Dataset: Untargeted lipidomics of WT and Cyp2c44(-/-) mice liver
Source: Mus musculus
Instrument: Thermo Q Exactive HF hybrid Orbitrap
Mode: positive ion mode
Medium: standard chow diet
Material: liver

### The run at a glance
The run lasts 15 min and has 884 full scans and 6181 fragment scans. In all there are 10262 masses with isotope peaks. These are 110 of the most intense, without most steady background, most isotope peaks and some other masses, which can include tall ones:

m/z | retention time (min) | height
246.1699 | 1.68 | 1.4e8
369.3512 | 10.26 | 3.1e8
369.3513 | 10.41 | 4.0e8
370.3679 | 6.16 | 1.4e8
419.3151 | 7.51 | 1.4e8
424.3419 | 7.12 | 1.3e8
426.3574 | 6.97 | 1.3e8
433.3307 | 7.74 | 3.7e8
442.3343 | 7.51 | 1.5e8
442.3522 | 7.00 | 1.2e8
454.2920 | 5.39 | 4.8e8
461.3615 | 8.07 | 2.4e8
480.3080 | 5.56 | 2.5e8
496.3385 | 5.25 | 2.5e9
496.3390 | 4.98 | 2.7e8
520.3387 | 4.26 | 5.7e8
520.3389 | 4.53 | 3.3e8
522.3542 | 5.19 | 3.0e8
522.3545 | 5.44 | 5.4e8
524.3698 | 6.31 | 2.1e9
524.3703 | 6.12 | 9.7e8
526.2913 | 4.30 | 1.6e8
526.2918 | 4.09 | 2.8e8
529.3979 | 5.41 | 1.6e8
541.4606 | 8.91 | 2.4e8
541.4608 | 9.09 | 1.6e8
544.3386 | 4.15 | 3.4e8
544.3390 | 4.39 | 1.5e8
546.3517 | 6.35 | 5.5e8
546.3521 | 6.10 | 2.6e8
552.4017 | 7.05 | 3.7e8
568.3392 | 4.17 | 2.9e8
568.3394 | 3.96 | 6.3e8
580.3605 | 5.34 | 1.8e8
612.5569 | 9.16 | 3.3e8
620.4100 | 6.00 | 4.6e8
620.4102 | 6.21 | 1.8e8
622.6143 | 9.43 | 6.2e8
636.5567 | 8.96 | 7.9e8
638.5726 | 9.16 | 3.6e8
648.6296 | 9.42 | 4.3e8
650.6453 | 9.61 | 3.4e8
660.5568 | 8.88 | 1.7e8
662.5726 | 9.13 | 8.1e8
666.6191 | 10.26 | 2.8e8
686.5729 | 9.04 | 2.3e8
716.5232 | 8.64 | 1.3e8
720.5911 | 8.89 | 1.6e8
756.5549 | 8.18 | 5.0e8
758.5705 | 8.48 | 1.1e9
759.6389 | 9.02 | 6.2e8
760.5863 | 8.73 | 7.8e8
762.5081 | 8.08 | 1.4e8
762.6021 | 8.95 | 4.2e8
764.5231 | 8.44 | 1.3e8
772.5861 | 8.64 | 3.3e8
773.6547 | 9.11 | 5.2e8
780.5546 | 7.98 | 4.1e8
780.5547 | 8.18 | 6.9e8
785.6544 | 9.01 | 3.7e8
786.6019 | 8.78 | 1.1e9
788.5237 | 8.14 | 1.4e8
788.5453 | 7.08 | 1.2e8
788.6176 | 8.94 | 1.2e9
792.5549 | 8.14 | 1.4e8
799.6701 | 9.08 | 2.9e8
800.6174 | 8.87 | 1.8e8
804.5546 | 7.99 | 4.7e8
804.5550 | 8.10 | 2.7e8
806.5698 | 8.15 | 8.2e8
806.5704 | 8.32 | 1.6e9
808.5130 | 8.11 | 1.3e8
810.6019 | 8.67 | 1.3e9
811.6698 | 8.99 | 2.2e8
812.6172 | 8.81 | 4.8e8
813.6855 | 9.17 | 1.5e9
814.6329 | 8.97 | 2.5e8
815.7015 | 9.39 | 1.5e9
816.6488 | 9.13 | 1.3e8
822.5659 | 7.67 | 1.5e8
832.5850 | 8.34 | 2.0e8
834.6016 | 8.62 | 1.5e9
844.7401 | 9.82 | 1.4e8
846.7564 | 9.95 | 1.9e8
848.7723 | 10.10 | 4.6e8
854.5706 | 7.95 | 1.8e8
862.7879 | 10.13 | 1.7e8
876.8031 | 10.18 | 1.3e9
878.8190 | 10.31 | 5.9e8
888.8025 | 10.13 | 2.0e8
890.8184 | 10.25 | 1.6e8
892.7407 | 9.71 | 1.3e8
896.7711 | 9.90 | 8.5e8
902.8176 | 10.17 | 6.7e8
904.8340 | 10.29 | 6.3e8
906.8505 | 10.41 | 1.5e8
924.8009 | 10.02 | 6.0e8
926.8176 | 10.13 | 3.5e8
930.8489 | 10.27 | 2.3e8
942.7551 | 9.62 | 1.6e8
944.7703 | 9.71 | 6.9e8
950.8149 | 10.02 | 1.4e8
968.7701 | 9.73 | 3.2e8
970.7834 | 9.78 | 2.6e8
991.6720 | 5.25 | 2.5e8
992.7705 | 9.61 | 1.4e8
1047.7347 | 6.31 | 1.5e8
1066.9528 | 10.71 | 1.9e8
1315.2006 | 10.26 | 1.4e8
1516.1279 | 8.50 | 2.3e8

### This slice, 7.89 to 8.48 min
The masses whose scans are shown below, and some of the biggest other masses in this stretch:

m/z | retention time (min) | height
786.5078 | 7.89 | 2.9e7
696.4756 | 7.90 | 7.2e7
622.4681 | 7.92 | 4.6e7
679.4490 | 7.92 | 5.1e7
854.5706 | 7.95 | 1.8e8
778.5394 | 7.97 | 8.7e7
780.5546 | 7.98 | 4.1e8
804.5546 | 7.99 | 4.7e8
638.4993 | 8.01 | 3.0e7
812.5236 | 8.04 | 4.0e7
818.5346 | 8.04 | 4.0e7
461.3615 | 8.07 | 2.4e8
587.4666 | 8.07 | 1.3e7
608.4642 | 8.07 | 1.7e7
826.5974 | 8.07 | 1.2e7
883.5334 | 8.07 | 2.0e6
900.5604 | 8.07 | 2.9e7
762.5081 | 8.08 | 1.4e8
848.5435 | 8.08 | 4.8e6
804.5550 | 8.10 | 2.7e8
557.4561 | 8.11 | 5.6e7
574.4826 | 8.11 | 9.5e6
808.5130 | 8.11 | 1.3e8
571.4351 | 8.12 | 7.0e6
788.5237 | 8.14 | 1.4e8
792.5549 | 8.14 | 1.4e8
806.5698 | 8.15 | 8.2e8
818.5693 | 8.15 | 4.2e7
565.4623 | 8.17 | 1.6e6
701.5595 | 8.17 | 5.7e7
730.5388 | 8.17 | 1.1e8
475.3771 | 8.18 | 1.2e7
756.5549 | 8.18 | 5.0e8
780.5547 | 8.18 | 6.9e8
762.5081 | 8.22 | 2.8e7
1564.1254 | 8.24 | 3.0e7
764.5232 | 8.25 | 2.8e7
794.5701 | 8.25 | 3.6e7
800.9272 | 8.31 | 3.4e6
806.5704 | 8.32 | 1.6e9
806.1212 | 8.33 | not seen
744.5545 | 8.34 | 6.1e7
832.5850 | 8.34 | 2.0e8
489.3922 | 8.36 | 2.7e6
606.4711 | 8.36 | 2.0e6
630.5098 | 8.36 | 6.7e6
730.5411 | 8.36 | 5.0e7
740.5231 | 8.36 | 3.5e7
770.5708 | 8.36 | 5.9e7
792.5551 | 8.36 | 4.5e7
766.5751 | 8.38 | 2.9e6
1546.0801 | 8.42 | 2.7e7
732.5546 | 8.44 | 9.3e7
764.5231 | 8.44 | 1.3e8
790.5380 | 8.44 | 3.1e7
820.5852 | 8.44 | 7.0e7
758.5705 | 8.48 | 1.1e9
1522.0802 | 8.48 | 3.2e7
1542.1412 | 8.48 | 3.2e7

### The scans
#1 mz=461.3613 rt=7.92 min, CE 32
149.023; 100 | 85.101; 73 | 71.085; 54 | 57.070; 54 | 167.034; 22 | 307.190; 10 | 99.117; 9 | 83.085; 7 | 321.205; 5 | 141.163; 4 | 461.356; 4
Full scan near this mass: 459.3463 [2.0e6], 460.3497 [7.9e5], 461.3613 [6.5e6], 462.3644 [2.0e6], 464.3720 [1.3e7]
Tentatively CC(C)CCCCCCCCOC(=O)c1ccccc1C(=O)OCCCCCCCC(C)C or a related isomer (C29H48O4, [M+H]+).
Assigned peaks: 321.205 C19H29O4+ | 307.190 C18H27O4+ | 167.034 C8H7O4+ | 149.023 C8H5O3+ | 99.117 C7H15+ | 85.101 C6H13+ | 83.085 C6H11+ | 71.085 C5H11+ | 57.070 C4H9+
Structure candidates for C29H48O4 [M+H]+, most likely first: CC(C)CCCCCCCCOC(=O)c1ccccc1C(=O)OCCCCCCCC(C)C 8% | 1-O-decyl 2-O-undecyl benzene-1,2-dicarboxylate, CCCCCCCCCCCOC(=O)c1ccccc1C(=O)OCCCCCCCCCC 8% | CC(C)CCCCCCCCCCOC(=O)c1ccccc1C(=O)OCCCCCC(C)C 5% | 1-O-decyl 2-O-(9-methyldecyl) benzene-1,2-dicarboxylate, CCCCCCCCCCOC(=O)c1ccccc1C(=O)OCCCCCCCCC(C)C 4% | 2-O-(8-methylnonyl) 1-O-undecyl benzene-1,2-dicarboxylate, CCCCCCCCCCCOC(=O)c1ccccc1C(=O)OCCCCCCCC(C)C 3% | none of these 72%

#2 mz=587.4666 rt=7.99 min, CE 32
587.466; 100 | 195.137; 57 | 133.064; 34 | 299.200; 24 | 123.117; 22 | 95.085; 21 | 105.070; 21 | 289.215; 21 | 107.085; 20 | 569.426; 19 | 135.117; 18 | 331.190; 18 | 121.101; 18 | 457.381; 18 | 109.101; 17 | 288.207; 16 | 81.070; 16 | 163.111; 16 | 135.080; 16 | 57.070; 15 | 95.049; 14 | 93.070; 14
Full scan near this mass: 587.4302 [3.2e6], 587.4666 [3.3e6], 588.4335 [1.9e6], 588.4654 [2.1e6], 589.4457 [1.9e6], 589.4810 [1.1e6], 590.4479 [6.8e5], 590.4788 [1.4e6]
Tentative composition C37H63O5+.
Assigned peaks: 587.466 C37H63O5+ precursor | 457.381 C34H49+ | 331.190 C20H27O4+ | 299.200 C20H27O2+ | 289.215 C19H29O2+ | 288.207 C19H28O2+• | 195.137 C12H19O2+ | 163.111 C11H15O+ | 135.117 C10H15+ | 135.080 C9H11O+ | 133.064 C9H9O+ | 109.101 C8H13+ | 107.085 C8H11+ | 105.070 C8H9+ | 95.085 C7H11+ | 95.049 C6H7O+ | 93.070 C7H9+ | 81.070 C6H9+ | 57.070 C4H9+

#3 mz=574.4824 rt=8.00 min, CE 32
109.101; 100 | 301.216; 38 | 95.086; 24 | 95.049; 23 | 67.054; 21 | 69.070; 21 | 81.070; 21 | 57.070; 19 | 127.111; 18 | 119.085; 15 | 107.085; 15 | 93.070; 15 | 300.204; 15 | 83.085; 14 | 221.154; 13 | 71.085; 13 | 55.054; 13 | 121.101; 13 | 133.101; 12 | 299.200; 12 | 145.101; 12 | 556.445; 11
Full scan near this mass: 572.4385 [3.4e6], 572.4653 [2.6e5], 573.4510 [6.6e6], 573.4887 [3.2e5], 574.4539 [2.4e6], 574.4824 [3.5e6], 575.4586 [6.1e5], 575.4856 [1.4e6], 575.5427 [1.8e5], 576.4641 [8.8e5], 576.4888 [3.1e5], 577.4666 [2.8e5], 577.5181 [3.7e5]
C36H64NO4+; most likely C36H60O4 as [M+NH4]+. No structure assigned.
Assigned peaks: 556.445 C36H60O4+• | 301.216 C20H29O2+ | 299.200 C20H27O2+ | 221.154 C14H21O2+ | 145.101 C11H13+ | 133.101 C10H13+ | 127.111 C8H15O+ | 119.085 C9H11+ | 109.101 C8H13+ | 107.085 C8H11+ | 95.086 C7H11+ | 95.049 C6H7O+ | 93.070 C7H9+ | 83.085 C6H11+ | 81.070 C6H9+ | 71.085 C5H11+ | 69.070 C5H9+ | 67.054 C5H7+ | 57.070 C4H9+ | 55.054 C4H7+

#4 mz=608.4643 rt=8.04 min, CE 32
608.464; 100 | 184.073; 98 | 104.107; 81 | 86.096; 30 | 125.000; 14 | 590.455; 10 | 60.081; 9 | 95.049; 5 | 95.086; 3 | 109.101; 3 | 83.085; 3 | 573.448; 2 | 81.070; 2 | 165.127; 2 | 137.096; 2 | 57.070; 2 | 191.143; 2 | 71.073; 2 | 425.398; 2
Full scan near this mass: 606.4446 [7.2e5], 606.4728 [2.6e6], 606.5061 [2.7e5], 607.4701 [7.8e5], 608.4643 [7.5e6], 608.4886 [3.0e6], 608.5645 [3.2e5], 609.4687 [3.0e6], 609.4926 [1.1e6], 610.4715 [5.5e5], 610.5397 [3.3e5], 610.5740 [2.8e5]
Fragments are those of a lysophosphatidylcholine. Mass fits LPC 24:0, C32H66NO7P, as [M+H]+.
Assigned peaks: 608.464 C32H67NO7P+ precursor | 590.455 C32H65NO6P+ (H2O lost) | 184.073 C5H15NO4P+ | 125.000 C2H6O4P+ | 104.107 C5H14NO+ | 95.049 C6H7O+ | 86.096 C5H12N+ | 60.081 C3H10N+

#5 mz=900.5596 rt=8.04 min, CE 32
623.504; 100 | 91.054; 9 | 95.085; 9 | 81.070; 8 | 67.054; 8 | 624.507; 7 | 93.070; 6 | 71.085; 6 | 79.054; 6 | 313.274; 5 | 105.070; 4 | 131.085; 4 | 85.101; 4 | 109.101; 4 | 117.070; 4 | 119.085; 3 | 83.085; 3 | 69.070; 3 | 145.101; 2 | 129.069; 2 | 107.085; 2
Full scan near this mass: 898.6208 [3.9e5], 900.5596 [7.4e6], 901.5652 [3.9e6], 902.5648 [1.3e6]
Fragments are those of a phosphatidylinositol. Mass fits PI 38:6, C47H79O13P, as [M+NH4]+. Only the total of carbons and double bonds is known.
Assigned peaks: 313.274 C19H37O3+ | 131.085 C10H11+ | 105.070 C8H9+ | 95.085 C7H11+ | 93.070 C7H9+ | 91.054 C7H7+ | 81.070 C6H9+ | 79.054 C6H7+ | 71.085 C5H11+ | 67.054 C5H7+

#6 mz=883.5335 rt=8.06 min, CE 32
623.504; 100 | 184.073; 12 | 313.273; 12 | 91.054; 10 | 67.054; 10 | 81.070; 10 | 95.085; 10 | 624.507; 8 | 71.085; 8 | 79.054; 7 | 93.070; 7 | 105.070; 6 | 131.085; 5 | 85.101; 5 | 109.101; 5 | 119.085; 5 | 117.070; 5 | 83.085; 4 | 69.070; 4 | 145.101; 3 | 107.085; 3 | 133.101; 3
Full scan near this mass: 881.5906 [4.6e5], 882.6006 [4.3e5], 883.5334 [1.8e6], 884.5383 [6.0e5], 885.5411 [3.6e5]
Appears at about the same time as scan 5, and the two masses fit one molecule, C47H79O13P, as [M+NH4]+ there and [M+H]+ here. A weak lead: PI 38:6, C47H79O13P, [M+H]+.
Assigned peaks: 313.273 C19H37O3+ | 131.085 C10H11+ | 119.085 C9H11+ | 117.070 C9H9+ | 109.101 C8H13+ | 105.070 C8H9+ | 95.085 C7H11+ | 93.070 C7H9+ | 91.054 C7H7+ | 85.101 C6H13+ | 83.085 C6H11+ | 81.070 C6H9+ | 79.054 C6H7+ | 71.085 C5H11+ | 67.054 C5H7+

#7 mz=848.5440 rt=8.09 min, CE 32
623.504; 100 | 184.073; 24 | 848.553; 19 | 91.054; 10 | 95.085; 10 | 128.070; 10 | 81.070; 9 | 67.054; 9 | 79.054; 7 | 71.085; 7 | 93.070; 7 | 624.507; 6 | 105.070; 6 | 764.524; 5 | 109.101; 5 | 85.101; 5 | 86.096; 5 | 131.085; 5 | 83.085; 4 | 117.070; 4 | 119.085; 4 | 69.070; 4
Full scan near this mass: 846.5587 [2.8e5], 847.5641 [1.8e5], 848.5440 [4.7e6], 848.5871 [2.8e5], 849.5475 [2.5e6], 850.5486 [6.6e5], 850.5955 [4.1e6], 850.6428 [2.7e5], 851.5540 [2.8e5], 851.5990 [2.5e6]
By mass alone: 105.070 C8H9+, 95.085 C7H11+, 93.070 C7H9+, 91.054 C7H7+, 81.070 C6H9+, 79.054 C6H7+, 71.085 C5H11+, 67.054 C5H7+. Formula: undetermined. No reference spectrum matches.

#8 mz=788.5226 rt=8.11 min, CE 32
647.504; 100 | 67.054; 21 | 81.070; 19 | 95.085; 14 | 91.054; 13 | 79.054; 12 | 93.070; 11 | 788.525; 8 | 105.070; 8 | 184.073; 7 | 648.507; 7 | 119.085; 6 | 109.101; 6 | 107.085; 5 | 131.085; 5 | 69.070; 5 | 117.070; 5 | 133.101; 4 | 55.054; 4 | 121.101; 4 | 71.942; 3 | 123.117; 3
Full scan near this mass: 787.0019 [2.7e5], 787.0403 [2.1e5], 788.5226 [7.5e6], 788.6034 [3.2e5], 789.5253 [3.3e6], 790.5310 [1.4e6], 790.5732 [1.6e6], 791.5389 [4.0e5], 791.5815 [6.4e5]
Tentative composition C43H76NNaO8P+. Another ion of the same compound would help confirm this.
Assigned peaks: 788.525 C43H76NNaO8P+ precursor | 133.101 C10H13+ | 131.085 C10H11+ | 119.085 C9H11+ | 117.070 C9H9+ | 109.101 C8H13+ | 107.085 C8H11+ | 105.070 C8H9+ | 95.085 C7H11+ | 93.070 C7H9+ | 91.054 C7H7+ | 81.070 C6H9+ | 79.054 C6H7+ | 69.070 C5H9+ | 67.054 C5H7+

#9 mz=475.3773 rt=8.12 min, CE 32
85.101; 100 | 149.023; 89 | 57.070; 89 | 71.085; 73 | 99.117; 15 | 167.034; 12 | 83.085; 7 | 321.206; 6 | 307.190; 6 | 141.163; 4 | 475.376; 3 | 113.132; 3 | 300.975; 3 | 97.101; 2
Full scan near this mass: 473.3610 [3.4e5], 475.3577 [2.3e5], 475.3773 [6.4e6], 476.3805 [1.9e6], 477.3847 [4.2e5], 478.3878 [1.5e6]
C30H51O4+; most likely C30H50O4 as [M+H]+. No structure assigned. Class: Benzene and substituted derivatives.
Assigned peaks: 475.376 C30H51O4+ precursor | 321.206 C19H29O4+ | 307.190 C18H27O4+ | 167.034 C8H7O4+ | 149.023 C8H5O3+ | 141.163 C10H21+ | 99.117 C7H15+ | 85.101 C6H13+ | 83.085 C6H11+ | 71.085 C5H11+ | 57.070 C4H9+
Structure candidates for C30H50O4 [M+H]+, most likely first: bis(9-methyldecyl) benzene-1,2-dicarboxylate, CC(C)CCCCCCCCOC(=O)c1ccccc1C(=O)OCCCCCCCCC(C)C 15% | Diundecyl phthalate, CCCCCCCCCCCOC(=O)c1ccccc1C(=O)OCCCCCCCCCCC 7% | bis(3,7,7-trimethyloctyl) benzene-1,2-dicarboxylate, CC(CCCC(C)(C)C)CCOC(=O)c1ccccc1C(=O)OCCC(C)CCCC(C)(C)C 5% | none of these 73%

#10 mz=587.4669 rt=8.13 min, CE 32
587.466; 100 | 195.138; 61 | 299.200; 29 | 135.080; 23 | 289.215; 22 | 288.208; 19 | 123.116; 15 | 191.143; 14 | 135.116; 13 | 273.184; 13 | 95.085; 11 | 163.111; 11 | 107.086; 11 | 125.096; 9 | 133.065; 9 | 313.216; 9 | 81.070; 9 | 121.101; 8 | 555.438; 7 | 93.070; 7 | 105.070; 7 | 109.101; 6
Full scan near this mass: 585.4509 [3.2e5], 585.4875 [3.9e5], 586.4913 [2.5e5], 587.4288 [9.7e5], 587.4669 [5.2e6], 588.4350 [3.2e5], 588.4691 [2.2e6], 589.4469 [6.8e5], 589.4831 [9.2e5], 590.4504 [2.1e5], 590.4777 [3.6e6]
Tentative composition C37H63O5+.
Assigned peaks: 587.466 C37H63O5+ precursor | 555.438 C36H59O4+ (CH4O lost) | 313.216 C21H29O2+ | 299.200 C20H27O2+ | 289.215 C19H29O2+ | 288.208 C19H28O2+• | 273.184 C18H25O2+ | 195.138 C12H19O2+ | 191.143 C13H19O+ | 163.111 C11H15O+ | 135.116 C10H15+ | 135.080 C9H11O+ | 133.065 C9H9O+ | 125.096 C8H13O+ | 109.101 C8H13+ | 107.086 C8H11+ | 105.070 C8H9+ | 95.085 C7H11+ | 93.070 C7H9+ | 81.070 C6H9+

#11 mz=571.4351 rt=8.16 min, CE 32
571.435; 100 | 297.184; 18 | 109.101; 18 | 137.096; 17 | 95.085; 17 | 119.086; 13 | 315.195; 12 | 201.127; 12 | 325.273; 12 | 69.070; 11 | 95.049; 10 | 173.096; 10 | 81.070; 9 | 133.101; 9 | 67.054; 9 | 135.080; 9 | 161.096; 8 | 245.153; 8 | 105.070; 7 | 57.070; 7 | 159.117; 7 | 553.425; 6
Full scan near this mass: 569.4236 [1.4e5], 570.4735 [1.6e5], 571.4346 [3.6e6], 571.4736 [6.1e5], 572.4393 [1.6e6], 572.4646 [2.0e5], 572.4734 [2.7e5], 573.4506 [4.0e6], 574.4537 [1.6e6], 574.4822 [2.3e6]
Neutral losses: H2O to 553.425. Formula candidates: C36H59O5+ 0.88. Under C36H59O5+: fragment formulas: 553.425 C36H57O4+, 325.273 C20H37O3+, 315.195 C20H27O3+, 297.184 C20H25O2+, 245.153 C16H21O2+, 201.127 C14H17O+, 173.096 C12H13O+, 161.096 C11H13O+, 159.117 C12H15+, 137.096 C9H13O+, 135.080 C9H11O+, 133.101 C10H13+, 119.086 C9H11+, 109.101 C8H13+, 105.070 C8H9+, 95.085 C7H11+, 95.049 C6H7O+, 81.070 C6H9+, 69.070 C5H9+, 67.054 C5H7+, 57.070 C4H9+. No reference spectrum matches.

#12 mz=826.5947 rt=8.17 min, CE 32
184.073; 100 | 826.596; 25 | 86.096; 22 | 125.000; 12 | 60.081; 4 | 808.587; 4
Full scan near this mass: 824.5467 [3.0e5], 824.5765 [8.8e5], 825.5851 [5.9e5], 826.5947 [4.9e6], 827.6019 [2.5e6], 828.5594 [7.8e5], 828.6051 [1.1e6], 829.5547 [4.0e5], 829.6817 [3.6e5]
C46H85NO9P+; most likely C46H84NO9P as [M+H]+. No structure assigned. Class: Glycerophospholipids.
Assigned peaks: 826.596 C46H85NO9P+ precursor | 184.073 C5H15NO4P+ | 125.000 C2H6O4P+ | 86.096 C5H12N+ | 60.081 C3H10N+

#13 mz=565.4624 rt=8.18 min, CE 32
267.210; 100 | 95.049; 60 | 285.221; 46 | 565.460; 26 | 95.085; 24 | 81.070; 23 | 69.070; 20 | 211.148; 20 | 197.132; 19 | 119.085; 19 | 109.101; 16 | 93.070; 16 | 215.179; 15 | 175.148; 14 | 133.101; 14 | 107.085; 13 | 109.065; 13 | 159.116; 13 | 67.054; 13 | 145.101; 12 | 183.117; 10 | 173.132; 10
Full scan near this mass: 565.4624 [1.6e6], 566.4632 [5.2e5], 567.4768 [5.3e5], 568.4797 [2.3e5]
Formula candidates: C38H61O3+ 0.73. Under C38H61O3+: assigned product ions: 285.221 C20H29O+, 267.210 C20H27+, 215.179 C16H23+, 211.148 C16H19+, 197.132 C15H17+, 183.117 C14H15+, 175.148 C13H19+, 173.132 C13H17+, 159.116 C12H15+, 145.101 C11H13+, 133.101 C10H13+, 119.085 C9H11+, 109.101 C8H13+, 109.065 C7H9O+, 107.085 C8H11+, 95.085 C7H11+, 95.049 C6H7O+, 93.070 C7H9+, 81.070 C6H9+, 69.070 C5H9+, 67.054 C5H7+. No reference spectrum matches.

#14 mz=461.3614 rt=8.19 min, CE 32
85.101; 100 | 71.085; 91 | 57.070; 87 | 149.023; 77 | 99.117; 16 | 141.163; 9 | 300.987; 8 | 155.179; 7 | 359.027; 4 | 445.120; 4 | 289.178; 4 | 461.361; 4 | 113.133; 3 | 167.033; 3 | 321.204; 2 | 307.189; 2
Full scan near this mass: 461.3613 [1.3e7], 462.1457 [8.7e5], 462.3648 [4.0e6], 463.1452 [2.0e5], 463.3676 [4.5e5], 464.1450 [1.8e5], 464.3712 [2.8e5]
Tentatively CC(C)CCCCCCCCOC(=O)c1ccccc1C(=O)OCCCCCCCC(C)C or a related isomer (C29H48O4, [M+H]+). Class: Benzene and substituted derivatives.
Assigned peaks: 461.361 C29H49O4+ precursor | 289.178 C18H25O3+ | 155.179 C11H23+ | 149.023 C8H5O3+ | 141.163 C10H21+ | 99.117 C7H15+ | 85.101 C6H13+ | 71.085 C5H11+ | 57.070 C4H9+
Structure candidates for C29H48O4 [M+H]+, most likely first: CC(C)CCCCCCCCOC(=O)c1ccccc1C(=O)OCCCCCCCC(C)C 8% | 1-O-decyl 2-O-undecyl benzene-1,2-dicarboxylate, CCCCCCCCCCCOC(=O)c1ccccc1C(=O)OCCCCCCCCCC 8% | CC(C)CCCCCCCCCCOC(=O)c1ccccc1C(=O)OCCCCCC(C)C 5% | 1-O-decyl 2-O-(9-methyldecyl) benzene-1,2-dicarboxylate, CCCCCCCCCCOC(=O)c1ccccc1C(=O)OCCCCCCCCC(C)C 4% | 2-O-(8-methylnonyl) 1-O-undecyl benzene-1,2-dicarboxylate, CCCCCCCCCCCOC(=O)c1ccccc1C(=O)OCCCCCCCC(C)C 3% | none of these 72%

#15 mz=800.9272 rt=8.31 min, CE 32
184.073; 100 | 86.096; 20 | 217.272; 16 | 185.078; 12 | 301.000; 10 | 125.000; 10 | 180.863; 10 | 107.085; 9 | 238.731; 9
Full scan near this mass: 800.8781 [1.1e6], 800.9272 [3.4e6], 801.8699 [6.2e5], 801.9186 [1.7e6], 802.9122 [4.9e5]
By mass alone: 107.085 C8H11+, 86.096 C5H12N+. Formula: undetermined. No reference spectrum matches.

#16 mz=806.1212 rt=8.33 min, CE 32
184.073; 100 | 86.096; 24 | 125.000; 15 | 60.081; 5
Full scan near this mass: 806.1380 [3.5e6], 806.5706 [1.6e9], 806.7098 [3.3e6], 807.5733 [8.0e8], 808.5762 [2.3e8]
By mass alone: 86.096 C5H12N+, 60.081 C3H10N+. Formula: undetermined. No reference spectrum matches.

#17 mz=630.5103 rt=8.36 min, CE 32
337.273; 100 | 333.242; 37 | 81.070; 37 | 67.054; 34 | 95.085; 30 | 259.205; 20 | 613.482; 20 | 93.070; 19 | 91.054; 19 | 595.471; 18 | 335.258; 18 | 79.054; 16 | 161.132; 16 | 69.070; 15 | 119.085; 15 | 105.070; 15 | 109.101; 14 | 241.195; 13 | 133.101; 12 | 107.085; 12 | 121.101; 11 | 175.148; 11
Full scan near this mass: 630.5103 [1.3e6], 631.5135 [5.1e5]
[M+NH4]+ of DG 36:6, C39H64O5 (rule-based lipid annotation).
Assigned peaks: 613.482 C39H65O5+ (NH3 lost) | 595.471 C39H63O4+ (H2O + NH3 lost) | 337.273 C21H37O3+ | 335.258 C21H35O3+ | 333.242 C21H33O3+ | 259.205 C18H27O+ | 241.195 C18H25+ | 175.148 C13H19+ | 161.132 C12H17+ | 133.101 C10H13+ | 119.085 C9H11+ | 109.101 C8H13+ | 107.085 C8H11+ | 105.070 C8H9+ | 95.085 C7H11+ | 93.070 C7H9+ | 91.054 C7H7+ | 81.070 C6H9+ | 79.054 C6H7+ | 69.070 C5H9+ | 67.054 C5H7+

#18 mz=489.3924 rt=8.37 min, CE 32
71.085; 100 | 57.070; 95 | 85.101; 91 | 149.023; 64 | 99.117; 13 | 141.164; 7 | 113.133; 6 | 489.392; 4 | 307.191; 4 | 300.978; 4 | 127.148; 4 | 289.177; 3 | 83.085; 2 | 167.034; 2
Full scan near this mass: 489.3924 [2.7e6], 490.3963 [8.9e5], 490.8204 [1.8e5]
Ion formula C31H53O4+; adduct and structure open.
Assigned peaks: 489.392 C31H53O4+ precursor | 307.191 C18H27O4+ | 149.023 C8H5O3+ | 141.164 C10H21+ | 113.133 C8H17+ | 99.117 C7H15+ | 85.101 C6H13+ | 71.085 C5H11+ | 57.070 C4H9+

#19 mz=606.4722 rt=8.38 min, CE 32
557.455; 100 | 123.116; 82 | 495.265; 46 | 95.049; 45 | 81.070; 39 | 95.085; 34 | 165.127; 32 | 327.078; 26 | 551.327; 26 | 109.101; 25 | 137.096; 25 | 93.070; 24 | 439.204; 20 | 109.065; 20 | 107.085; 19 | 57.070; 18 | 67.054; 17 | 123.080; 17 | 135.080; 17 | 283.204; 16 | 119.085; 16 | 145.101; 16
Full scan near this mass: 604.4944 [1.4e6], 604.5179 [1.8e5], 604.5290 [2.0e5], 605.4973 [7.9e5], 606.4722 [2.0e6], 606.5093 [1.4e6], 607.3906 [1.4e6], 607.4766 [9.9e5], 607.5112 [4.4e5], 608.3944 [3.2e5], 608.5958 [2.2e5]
By mass alone: 145.101 C11H13+, 119.085 C9H11+, 109.101 C8H13+, 107.085 C8H11+, 95.085 C7H11+, 93.070 C7H9+, 81.070 C6H9+, 67.054 C5H7+, 57.070 C4H9+. Formula: undetermined. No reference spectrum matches.

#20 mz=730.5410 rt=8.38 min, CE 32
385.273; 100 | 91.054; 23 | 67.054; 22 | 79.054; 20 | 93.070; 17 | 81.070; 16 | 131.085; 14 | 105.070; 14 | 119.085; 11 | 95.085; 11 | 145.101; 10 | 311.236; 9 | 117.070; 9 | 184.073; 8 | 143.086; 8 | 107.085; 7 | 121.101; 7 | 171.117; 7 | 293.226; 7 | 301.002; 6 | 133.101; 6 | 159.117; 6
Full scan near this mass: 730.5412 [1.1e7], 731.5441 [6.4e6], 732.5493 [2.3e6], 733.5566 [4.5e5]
C47H72NO5+; most likely C47H68O5 as [M+NH4]+. No structure assigned. Class: Glycerolipids.
Assigned peaks: 385.273 C25H37O3+ | 311.236 C22H31O+ | 293.226 C22H29+ | 171.117 C13H15+ | 159.117 C12H15+ | 145.101 C11H13+ | 143.086 C11H11+ | 133.101 C10H13+ | 131.085 C10H11+ | 119.085 C9H11+ | 117.070 C9H9+ | 107.085 C8H11+ | 105.070 C8H9+ | 95.085 C7H11+ | 93.070 C7H9+ | 91.054 C7H7+ | 81.070 C6H9+ | 79.054 C6H7+ | 67.054 C5H7+

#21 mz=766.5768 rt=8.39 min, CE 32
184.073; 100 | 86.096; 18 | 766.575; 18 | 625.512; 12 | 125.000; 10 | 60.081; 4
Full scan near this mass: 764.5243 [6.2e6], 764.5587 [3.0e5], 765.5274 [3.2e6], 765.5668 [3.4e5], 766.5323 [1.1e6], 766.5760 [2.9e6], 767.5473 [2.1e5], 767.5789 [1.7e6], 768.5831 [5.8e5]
[M+H]+ of PC O-36:5, C44H80NO7P (rule-based lipid annotation).
Assigned peaks: 766.575 C44H81NO7P+ precursor | 184.073 C5H15NO4P+ | 125.000 C2H6O4P+ | 86.096 C5H12N+

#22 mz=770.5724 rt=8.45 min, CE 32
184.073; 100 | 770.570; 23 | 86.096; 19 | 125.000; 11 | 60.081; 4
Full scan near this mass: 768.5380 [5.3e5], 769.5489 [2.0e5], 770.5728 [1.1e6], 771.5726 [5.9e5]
Ion formula C43H81NO8P+; adduct and structure open. Class: Glycerophospholipids.
Assigned peaks: 770.570 C43H81NO8P+ precursor | 184.073 C5H15NO4P+ | 125.000 C2H6O4P+ | 86.096 C5H12N+ | 60.081 C3H10N+

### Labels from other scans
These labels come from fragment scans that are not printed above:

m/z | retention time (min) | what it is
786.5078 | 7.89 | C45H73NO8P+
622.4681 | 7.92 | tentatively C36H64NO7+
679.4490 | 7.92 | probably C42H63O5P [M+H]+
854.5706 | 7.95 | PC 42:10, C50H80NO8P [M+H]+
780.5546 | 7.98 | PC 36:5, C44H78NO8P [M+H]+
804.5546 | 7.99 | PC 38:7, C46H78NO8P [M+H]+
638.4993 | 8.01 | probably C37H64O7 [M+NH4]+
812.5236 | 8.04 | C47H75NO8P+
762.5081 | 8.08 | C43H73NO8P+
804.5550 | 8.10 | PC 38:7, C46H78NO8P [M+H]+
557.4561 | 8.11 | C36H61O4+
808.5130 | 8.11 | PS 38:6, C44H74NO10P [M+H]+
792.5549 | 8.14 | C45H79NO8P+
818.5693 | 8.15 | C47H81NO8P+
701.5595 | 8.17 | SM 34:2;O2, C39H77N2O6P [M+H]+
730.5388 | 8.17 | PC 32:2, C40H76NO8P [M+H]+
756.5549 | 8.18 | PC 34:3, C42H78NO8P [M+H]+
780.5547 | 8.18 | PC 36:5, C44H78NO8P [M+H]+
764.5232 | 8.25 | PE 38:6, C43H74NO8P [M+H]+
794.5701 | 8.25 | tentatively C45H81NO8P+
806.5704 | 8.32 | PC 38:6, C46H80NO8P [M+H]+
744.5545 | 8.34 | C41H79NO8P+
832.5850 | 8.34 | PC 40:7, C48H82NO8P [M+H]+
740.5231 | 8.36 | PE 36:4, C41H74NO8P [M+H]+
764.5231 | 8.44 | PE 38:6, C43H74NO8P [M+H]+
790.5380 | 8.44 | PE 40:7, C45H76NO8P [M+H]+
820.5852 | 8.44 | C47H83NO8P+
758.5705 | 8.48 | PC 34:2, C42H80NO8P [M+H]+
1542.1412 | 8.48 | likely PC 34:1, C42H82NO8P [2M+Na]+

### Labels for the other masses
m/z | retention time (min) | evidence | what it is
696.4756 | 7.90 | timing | probably [M+NH4]+ of the molecule that gives 679.4490 (C42H63O5P)
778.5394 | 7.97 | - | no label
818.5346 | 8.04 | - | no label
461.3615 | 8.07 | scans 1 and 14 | tentatively CC(C)CCCCCCCCOC(=O)c1ccccc1C(=O)OCCCCCCCC(C)C or an isomer, C29H48O4 [M+H]+, usually a lab contaminant
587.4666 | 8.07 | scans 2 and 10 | tentatively C37H63O5+
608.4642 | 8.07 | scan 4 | LPC 24:0, C32H66NO7P [M+H]+
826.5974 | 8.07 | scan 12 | probably C46H84NO9P [M+H]+
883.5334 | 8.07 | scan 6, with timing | probably [M+H]+ of the molecule that gives 900.5604 (PI 38:6)
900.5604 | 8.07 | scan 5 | PI 38:6, C47H79O13P [M+NH4]+
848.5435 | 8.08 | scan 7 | no label
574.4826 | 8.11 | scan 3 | probably C36H60O4 [M+NH4]+
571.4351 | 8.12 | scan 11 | no label
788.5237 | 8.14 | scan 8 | tentatively C43H76NNaO8P+
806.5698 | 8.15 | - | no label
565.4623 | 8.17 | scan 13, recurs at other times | no label (perhaps background, or a peak's tail)
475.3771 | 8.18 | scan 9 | probably C30H50O4 [M+H]+
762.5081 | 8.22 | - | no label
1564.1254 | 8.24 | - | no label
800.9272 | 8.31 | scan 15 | no label
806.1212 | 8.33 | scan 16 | no label
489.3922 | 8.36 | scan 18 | C31H53O4+
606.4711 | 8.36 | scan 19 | no label
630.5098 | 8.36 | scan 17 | DG 36:6, C39H64O5 [M+NH4]+
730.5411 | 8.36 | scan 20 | probably C47H68O5 [M+NH4]+
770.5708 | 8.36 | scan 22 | C43H81NO8P+
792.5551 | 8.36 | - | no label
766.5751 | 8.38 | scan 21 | PC O-36:5, C44H80NO7P [M+H]+
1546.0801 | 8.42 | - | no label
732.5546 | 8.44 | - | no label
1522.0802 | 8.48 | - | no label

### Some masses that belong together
- At 7.92 min, 2 masses probably come from one molecule, C42H63O5P: 679.4490 [M+H]+ and 696.4756 [M+NH4]+.
- At 8.07 min, 2 masses probably come from one molecule, PI 38:6 (C47H79O13P): 900.5604 [M+NH4]+ and 883.5334 [M+H]+.